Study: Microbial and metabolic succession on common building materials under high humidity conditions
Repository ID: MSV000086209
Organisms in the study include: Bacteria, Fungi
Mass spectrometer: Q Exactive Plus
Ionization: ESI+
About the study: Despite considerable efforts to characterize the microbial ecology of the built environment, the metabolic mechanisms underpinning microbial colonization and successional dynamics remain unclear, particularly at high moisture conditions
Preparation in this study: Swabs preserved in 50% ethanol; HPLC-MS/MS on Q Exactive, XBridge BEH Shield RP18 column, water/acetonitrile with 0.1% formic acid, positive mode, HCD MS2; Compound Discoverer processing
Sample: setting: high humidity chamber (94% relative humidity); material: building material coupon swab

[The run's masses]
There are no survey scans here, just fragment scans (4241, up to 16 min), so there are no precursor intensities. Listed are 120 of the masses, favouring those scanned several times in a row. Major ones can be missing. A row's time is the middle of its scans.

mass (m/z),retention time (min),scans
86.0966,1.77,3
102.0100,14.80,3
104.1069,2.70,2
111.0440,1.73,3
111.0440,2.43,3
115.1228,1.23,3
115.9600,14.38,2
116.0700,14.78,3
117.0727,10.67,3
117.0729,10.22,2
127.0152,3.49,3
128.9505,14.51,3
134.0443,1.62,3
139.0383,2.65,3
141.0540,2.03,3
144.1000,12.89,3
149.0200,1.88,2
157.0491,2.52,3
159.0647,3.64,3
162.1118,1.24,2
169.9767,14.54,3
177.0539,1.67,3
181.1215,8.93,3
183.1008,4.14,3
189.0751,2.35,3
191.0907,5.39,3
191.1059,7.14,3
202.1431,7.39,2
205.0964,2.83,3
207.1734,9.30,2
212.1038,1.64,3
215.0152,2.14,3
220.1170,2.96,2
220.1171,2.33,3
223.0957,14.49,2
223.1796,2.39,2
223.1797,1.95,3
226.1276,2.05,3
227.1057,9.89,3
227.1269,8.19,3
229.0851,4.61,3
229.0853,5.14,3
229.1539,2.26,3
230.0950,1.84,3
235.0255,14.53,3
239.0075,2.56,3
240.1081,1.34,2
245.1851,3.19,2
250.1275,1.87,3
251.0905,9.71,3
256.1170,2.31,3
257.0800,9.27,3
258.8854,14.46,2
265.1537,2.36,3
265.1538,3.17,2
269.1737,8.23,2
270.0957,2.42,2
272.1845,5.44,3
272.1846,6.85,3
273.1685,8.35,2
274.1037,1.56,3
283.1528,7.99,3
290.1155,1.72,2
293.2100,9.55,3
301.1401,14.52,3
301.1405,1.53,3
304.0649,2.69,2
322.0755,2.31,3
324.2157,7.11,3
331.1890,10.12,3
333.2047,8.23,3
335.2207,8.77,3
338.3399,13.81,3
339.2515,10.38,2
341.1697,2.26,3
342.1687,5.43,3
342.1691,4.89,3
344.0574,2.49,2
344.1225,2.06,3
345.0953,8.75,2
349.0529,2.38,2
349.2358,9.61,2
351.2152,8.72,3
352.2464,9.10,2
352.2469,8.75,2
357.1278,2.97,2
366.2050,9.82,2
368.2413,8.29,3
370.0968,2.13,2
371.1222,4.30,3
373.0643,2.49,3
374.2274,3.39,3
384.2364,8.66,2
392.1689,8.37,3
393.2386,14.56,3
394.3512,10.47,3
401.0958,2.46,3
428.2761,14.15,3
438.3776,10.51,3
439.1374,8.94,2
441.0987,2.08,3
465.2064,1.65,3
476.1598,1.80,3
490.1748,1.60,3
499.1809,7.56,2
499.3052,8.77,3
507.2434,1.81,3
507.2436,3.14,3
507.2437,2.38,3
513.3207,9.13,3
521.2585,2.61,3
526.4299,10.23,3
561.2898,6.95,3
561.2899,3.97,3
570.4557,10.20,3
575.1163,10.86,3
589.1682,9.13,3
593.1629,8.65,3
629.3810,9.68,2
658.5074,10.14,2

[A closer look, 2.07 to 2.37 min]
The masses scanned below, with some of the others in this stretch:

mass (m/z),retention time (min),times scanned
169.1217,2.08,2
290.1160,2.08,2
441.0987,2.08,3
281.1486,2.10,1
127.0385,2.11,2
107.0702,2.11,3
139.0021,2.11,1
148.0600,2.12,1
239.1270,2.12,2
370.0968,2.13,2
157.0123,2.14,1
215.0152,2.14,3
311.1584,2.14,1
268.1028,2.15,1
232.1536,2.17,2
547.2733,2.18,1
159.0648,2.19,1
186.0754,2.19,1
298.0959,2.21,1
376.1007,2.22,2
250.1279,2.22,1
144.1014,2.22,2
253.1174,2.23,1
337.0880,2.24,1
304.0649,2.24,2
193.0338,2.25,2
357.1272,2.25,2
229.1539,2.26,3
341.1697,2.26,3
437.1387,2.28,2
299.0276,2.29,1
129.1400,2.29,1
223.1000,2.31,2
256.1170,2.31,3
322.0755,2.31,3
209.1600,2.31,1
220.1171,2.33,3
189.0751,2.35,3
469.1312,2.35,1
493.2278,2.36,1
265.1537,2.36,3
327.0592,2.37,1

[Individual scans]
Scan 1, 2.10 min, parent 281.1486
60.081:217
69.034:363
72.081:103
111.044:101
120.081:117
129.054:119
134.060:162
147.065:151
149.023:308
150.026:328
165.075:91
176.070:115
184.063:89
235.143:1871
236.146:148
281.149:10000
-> Best ion formula, uncertain: C14H21N2O4+. This ion alone may not settle the call. Confidence 0.76.
Assigned peaks: m/z 60.081 C3H10N+; m/z 69.034 C4H5O+; m/z 72.081 C4H10N+; m/z 111.044 C6H7O2+; m/z 120.081 C8H10N+; m/z 129.054 C6H9O3+; m/z 134.060 C8H8NO+; m/z 147.065 C6H11O4+; m/z 149.023 C8H5O3+; m/z 176.070 C10H10NO2+; m/z 235.143 C13H19N2O2+; m/z 281.149 C14H21N2O4+ precursor

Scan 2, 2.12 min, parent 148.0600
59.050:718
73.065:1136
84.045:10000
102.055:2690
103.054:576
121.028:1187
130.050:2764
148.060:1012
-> Level 2: glutamic acid | C5H9NO4 | [M+H]+ | NC(CCC(=O)O)C(=O)O.
Assigned peaks: m/z 84.045 C4H6NO+; m/z 102.055 C4H8NO2+; m/z 130.050 C5H8NO3+; m/z 148.060 C5H10NO4+ precursor

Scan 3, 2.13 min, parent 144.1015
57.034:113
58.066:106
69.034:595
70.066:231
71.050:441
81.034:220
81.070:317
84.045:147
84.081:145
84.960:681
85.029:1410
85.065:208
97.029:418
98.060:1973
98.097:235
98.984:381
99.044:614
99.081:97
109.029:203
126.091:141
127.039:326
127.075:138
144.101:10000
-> The ion is C7H14NO2+. Confidence 0.97.
Assigned peaks: m/z 57.034 C3H5O+; m/z 58.066 C3H8N+; m/z 69.034 C4H5O+; m/z 70.066 C4H8N+; m/z 71.050 C4H7O+; m/z 81.034 C5H5O+; m/z 81.070 C6H9+; m/z 84.045 C4H6NO+; m/z 84.081 C5H10N+; m/z 85.029 C4H5O2+; m/z 85.065 C5H9O+; m/z 98.060 C5H8NO+; m/z 98.097 C6H12N+; m/z 99.044 C5H7O2+; m/z 99.081 C6H11O+; m/z 126.091 C7H12NO+; m/z 127.075 C7H11O2+; m/z 144.101 C7H14NO2+ precursor

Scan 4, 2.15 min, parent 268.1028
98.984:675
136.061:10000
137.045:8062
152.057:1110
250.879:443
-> Likely Adenosine, Nc1ncnc2c1ncn2C1OC(CO)C(O)C1O (C10H13N5O4, [M+H]+). Confidence 0.78. Class: Purine nucleosides.
Assigned peaks: m/z 136.061 C5H6N5+ protonated adenine; m/z 137.045 C5H5N4O+; m/z 152.057 C5H6N5O+
Chance of each structure for C10H13N5O4 [M+H]+: 78% Adenosine, Nc1ncnc2c1ncn2C1OC(CO)C(O)C1O; 22% other

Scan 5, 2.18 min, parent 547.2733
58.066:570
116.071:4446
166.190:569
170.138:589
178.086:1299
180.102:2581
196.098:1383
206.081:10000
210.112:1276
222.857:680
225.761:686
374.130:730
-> Low-mass fragments fit 116.071 C5H10NO2+, 58.066 C3H8N+. Formula: undetermined. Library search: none.

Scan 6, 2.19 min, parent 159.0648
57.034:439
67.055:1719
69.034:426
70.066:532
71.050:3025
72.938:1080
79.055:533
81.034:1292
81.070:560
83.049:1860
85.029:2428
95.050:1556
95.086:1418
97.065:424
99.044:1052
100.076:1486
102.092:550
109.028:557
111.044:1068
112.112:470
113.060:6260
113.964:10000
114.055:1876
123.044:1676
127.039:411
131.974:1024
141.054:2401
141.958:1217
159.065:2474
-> C7H11O4+; most likely C7H10O4 as [M+H]+. No structure assigned. Confidence 0.97.
Assigned peaks: m/z 57.034 C3H5O+; m/z 67.055 C5H7+; m/z 69.034 C4H5O+; m/z 71.050 C4H7O+; m/z 79.055 C6H7+; m/z 81.034 C5H5O+; m/z 81.070 C6H9+; m/z 83.049 C5H7O+; m/z 85.029 C4H5O2+; m/z 95.050 C6H7O+; m/z 97.065 C6H9O+; m/z 99.044 C5H7O2+; m/z 109.028 C6H5O2+; m/z 111.044 C6H7O2+; m/z 113.060 C6H9O2+; m/z 123.044 C7H7O2+; m/z 127.039 C6H7O3+; m/z 141.054 C7H9O3+; m/z 159.065 C7H11O4+ precursor

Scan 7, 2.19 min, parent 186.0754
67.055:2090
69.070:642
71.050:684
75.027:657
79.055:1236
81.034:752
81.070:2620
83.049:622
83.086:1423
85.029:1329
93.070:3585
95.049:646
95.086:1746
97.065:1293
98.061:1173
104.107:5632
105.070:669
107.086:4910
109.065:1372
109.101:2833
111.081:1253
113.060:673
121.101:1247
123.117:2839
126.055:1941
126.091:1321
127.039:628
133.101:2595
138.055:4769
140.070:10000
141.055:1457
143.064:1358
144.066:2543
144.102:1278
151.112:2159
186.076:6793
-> The ion is C8H12NO4+. Confidence 0.99.
Assigned peaks: m/z 67.055 C5H7+; m/z 69.070 C5H9+; m/z 71.050 C4H7O+; m/z 79.055 C6H7+; m/z 81.034 C5H5O+; m/z 81.070 C6H9+; m/z 83.049 C5H7O+; m/z 83.086 C6H11+; m/z 85.029 C4H5O2+; m/z 93.070 C7H9+; m/z 95.049 C6H7O+; m/z 95.086 C7H11+; m/z 97.065 C6H9O+; m/z 98.061 C5H8NO+; m/z 109.065 C7H9O+; m/z 111.081 C7H11O+; m/z 113.060 C6H9O2+; m/z 126.055 C6H8NO2+; m/z 127.039 C6H7O3+; m/z 138.055 C7H8NO2+; m/z 140.070 C7H10NO2+; m/z 141.055 C7H9O3+; m/z 144.066 C6H10NO3+; m/z 186.076 C8H12NO4+ precursor

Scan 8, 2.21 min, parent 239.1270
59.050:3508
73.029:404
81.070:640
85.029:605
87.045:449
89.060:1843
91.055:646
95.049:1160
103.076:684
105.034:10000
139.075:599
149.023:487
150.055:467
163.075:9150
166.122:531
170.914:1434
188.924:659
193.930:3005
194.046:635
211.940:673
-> C13H19O4+; most likely C13H18O4 as [M+H]+. No structure assigned. Confidence 0.94.
Assigned peaks: m/z 59.050 C3H7O+; m/z 73.029 C3H5O2+; m/z 81.070 C6H9+; m/z 85.029 C4H5O2+; m/z 87.045 C4H7O2+; m/z 89.060 C4H9O2+; m/z 91.055 C7H7+; m/z 95.049 C6H7O+; m/z 103.076 C5H11O2+; m/z 105.034 C7H5O+; m/z 139.075 C8H11O2+; m/z 163.075 C10H11O2+
Chance of each structure for C13H18O4 [M+H]+: 14% 2-[2-(2-methoxyethoxy)ethoxy]-1-phenylethanone, COCCOCCOCC(=O)c1ccccc1; 9% 1-(2-hydroxypropoxy)propan-2-yl benzoate, CC(O)COCC(C)OC(=O)c1ccccc1; 77% other

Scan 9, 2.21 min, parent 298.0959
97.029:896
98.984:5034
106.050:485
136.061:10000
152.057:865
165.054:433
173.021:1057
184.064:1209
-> Likely 5'-methylthioadenosine, CSCC1OC(n2cnc3c(N)ncnc32)C(O)C1O (C11H15N5O3S, [M+H]+). Confidence 0.70.
Assigned peaks: m/z 97.029 C5H5O2+; m/z 106.050 C3H8NO3+; m/z 136.061 C5H6N5+ protonated adenine; m/z 152.057 C5H6N5O+; m/z 184.064 C6H10N5S+
Chance of each structure for C11H15N5O3S [M+H]+: 70% 5'-methylthioadenosine, CSCC1OC(n2cnc3c(N)ncnc32)C(O)C1O; 30% other

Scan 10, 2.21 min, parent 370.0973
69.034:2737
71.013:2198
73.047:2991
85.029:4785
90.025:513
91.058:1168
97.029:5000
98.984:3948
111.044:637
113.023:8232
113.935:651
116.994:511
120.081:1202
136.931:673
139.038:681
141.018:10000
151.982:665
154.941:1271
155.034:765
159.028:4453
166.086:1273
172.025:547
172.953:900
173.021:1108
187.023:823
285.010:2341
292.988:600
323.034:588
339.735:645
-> C12H20NO12+; most likely C12H16O12 as [M+NH4]+. No structure assigned. Confidence 0.93.
Assigned peaks: m/z 69.034 C4H5O+; m/z 71.013 C3H3O2+; m/z 85.029 C4H5O2+; m/z 97.029 C5H5O2+; m/z 111.044 C6H7O2+; m/z 113.023 C5H5O3+; m/z 139.038 C7H7O3+; m/z 141.018 C6H5O4+; m/z 151.982 C2H2NO7+; m/z 155.034 C7H7O4+; m/z 159.028 C6H7O5+; m/z 166.086 C9H12NO2+; m/z 187.023 C7H7O6+; m/z 285.010 C7H9O12+

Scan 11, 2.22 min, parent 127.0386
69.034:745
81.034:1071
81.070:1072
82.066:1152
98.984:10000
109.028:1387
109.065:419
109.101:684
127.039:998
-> The ion is C6H7O3+. Possibly formed in the source. Much of the strong signal is not assigned to this ion.

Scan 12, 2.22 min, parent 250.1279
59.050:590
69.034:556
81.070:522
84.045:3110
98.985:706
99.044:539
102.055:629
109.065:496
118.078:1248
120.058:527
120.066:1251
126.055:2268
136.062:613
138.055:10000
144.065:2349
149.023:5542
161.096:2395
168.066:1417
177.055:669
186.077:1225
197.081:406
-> C10H20NO6+; most likely C10H19NO6 as [M+H]+. No structure assigned. Confidence 0.94. Class: Organooxygen compounds.
Assigned peaks: m/z 59.050 C3H7O+; m/z 69.034 C4H5O+; m/z 81.070 C6H9+; m/z 84.045 C4H6NO+; m/z 99.044 C5H7O2+; m/z 102.055 C4H8NO2+; m/z 109.065 C7H9O+; m/z 118.078 C9H10+•; m/z 120.066 C4H10NO3+; m/z 126.055 C6H8NO2+; m/z 138.055 C7H8NO2+; m/z 144.065 C6H10NO3+; m/z 168.066 C8H10NO3+; m/z 197.081 C10H13O4+

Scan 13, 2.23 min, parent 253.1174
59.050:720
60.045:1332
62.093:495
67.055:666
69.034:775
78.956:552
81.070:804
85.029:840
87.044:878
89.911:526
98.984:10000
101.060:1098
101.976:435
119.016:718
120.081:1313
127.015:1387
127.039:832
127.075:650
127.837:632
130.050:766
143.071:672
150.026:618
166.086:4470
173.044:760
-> The ion is C12H17N2O4+. A better scan would help confirm this. Much of the strong signal is not assigned to this ion.

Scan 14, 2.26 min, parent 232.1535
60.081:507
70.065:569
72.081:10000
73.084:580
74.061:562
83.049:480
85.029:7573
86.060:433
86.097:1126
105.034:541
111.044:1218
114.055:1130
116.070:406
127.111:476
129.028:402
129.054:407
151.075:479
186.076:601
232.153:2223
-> The ion is C11H22NO4+. A better scan would help confirm this. Confidence 0.98.
Assigned peaks: m/z 60.081 C3H10N+; m/z 70.065 C4H8N+; m/z 72.081 C4H10N+; m/z 74.061 C3H8NO+; m/z 83.049 C5H7O+; m/z 85.029 C4H5O2+; m/z 86.060 C4H8NO+; m/z 86.097 C5H12N+; m/z 105.034 C7H5O+; m/z 111.044 C6H7O2+; m/z 114.055 C5H8NO2+; m/z 116.070 C5H10NO2+; m/z 127.111 C8H15O+; m/z 129.054 C6H9O3+; m/z 151.075 C9H11O2+; m/z 232.153 C11H22NO4+ precursor

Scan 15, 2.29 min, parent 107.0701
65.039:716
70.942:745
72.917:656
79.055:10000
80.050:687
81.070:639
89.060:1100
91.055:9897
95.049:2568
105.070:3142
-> The ion is C4H11O3+. A better scan would help confirm this. Much of the strong signal is not assigned to this ion.

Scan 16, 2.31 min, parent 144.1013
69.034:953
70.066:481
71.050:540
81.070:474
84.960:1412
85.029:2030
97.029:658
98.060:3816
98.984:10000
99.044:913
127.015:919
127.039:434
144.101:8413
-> Best ion formula, uncertain: C7H14NO2+.

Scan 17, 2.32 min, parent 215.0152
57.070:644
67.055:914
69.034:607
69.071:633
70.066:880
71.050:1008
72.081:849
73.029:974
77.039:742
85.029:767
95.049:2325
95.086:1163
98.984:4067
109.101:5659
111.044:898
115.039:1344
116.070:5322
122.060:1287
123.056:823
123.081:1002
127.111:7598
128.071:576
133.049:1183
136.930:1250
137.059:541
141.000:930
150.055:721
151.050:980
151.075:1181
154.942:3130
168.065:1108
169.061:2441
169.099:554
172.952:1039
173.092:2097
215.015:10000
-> Low-mass fragments fit 115.039 C5H7O3+, 85.029 C4H5O2+, 77.039 C6H5+, 73.029 C3H5O2+. Formula: undetermined. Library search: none.

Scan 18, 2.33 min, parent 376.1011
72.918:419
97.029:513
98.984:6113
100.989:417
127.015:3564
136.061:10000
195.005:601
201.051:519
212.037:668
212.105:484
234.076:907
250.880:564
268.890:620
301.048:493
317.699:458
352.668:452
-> C12H19N5O7P+; most likely C12H18N5O7P as [M+H]+. No structure assigned. Confidence 0.81. Class: Purine nucleotides.
Assigned peaks: m/z 97.029 C5H5O2+; m/z 98.984 H4O4P+; m/z 127.015 C2H8O4P+; m/z 136.061 C5H6N5+; m/z 195.005 C5H8O6P+
Chance of each structure for C12H18N5O7P [M+H]+: 24% CCOP(=O)(O)OCC1OC(n2cnc3c(N)ncnc32)C(O)C1O; 3% CCOP(=O)(O)OC1C(CO)OC(n2cnc3c(N)ncnc32)C1O (in silico); 73% other

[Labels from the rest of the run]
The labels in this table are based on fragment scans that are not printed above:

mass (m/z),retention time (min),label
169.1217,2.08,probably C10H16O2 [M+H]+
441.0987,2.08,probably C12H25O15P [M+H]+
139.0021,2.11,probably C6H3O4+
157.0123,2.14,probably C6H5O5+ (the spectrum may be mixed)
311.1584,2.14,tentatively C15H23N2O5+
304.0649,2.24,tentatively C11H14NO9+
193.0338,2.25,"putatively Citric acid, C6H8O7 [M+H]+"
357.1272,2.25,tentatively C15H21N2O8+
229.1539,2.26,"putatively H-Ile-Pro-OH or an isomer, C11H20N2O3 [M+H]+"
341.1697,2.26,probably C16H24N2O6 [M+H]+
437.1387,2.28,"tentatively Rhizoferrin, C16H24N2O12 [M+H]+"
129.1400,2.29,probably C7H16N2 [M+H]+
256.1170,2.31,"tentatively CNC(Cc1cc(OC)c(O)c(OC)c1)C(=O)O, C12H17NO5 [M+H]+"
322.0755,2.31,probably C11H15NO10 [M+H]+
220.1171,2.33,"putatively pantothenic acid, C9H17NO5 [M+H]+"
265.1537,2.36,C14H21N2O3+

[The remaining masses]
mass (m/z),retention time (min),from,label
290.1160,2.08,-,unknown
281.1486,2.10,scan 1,tentatively C14H21N2O4+
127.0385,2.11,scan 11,probably C6H7O3+ (the spectrum may be mixed)
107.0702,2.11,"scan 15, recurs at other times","probably C4H11O3+ (the spectrum may be mixed) (perhaps background, or a peak's tail)"
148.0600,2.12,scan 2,"putatively glutamic acid, C5H9NO4 [M+H]+"
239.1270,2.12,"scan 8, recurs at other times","probably C13H18O4 [M+H]+ (perhaps background, or a peak's tail)"
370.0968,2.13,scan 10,probably C12H16O12 [M+NH4]+
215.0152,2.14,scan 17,unknown
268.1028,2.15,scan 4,"likely Adenosine, C10H13N5O4 [M+H]+"
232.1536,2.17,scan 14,probably C11H22NO4+
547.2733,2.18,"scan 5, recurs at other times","unknown (perhaps background, or a peak's tail)"
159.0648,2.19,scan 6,probably C7H10O4 [M+H]+
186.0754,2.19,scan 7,C8H12NO4+
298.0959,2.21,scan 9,"likely 5'-methylthioadenosine, C11H15N5O3S [M+H]+"
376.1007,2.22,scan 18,probably C12H18N5O7P [M+H]+
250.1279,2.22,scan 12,probably C10H19NO6 [M+H]+
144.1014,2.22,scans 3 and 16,C7H14NO2+
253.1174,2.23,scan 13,probably C12H17N2O4+ (the spectrum may be mixed)
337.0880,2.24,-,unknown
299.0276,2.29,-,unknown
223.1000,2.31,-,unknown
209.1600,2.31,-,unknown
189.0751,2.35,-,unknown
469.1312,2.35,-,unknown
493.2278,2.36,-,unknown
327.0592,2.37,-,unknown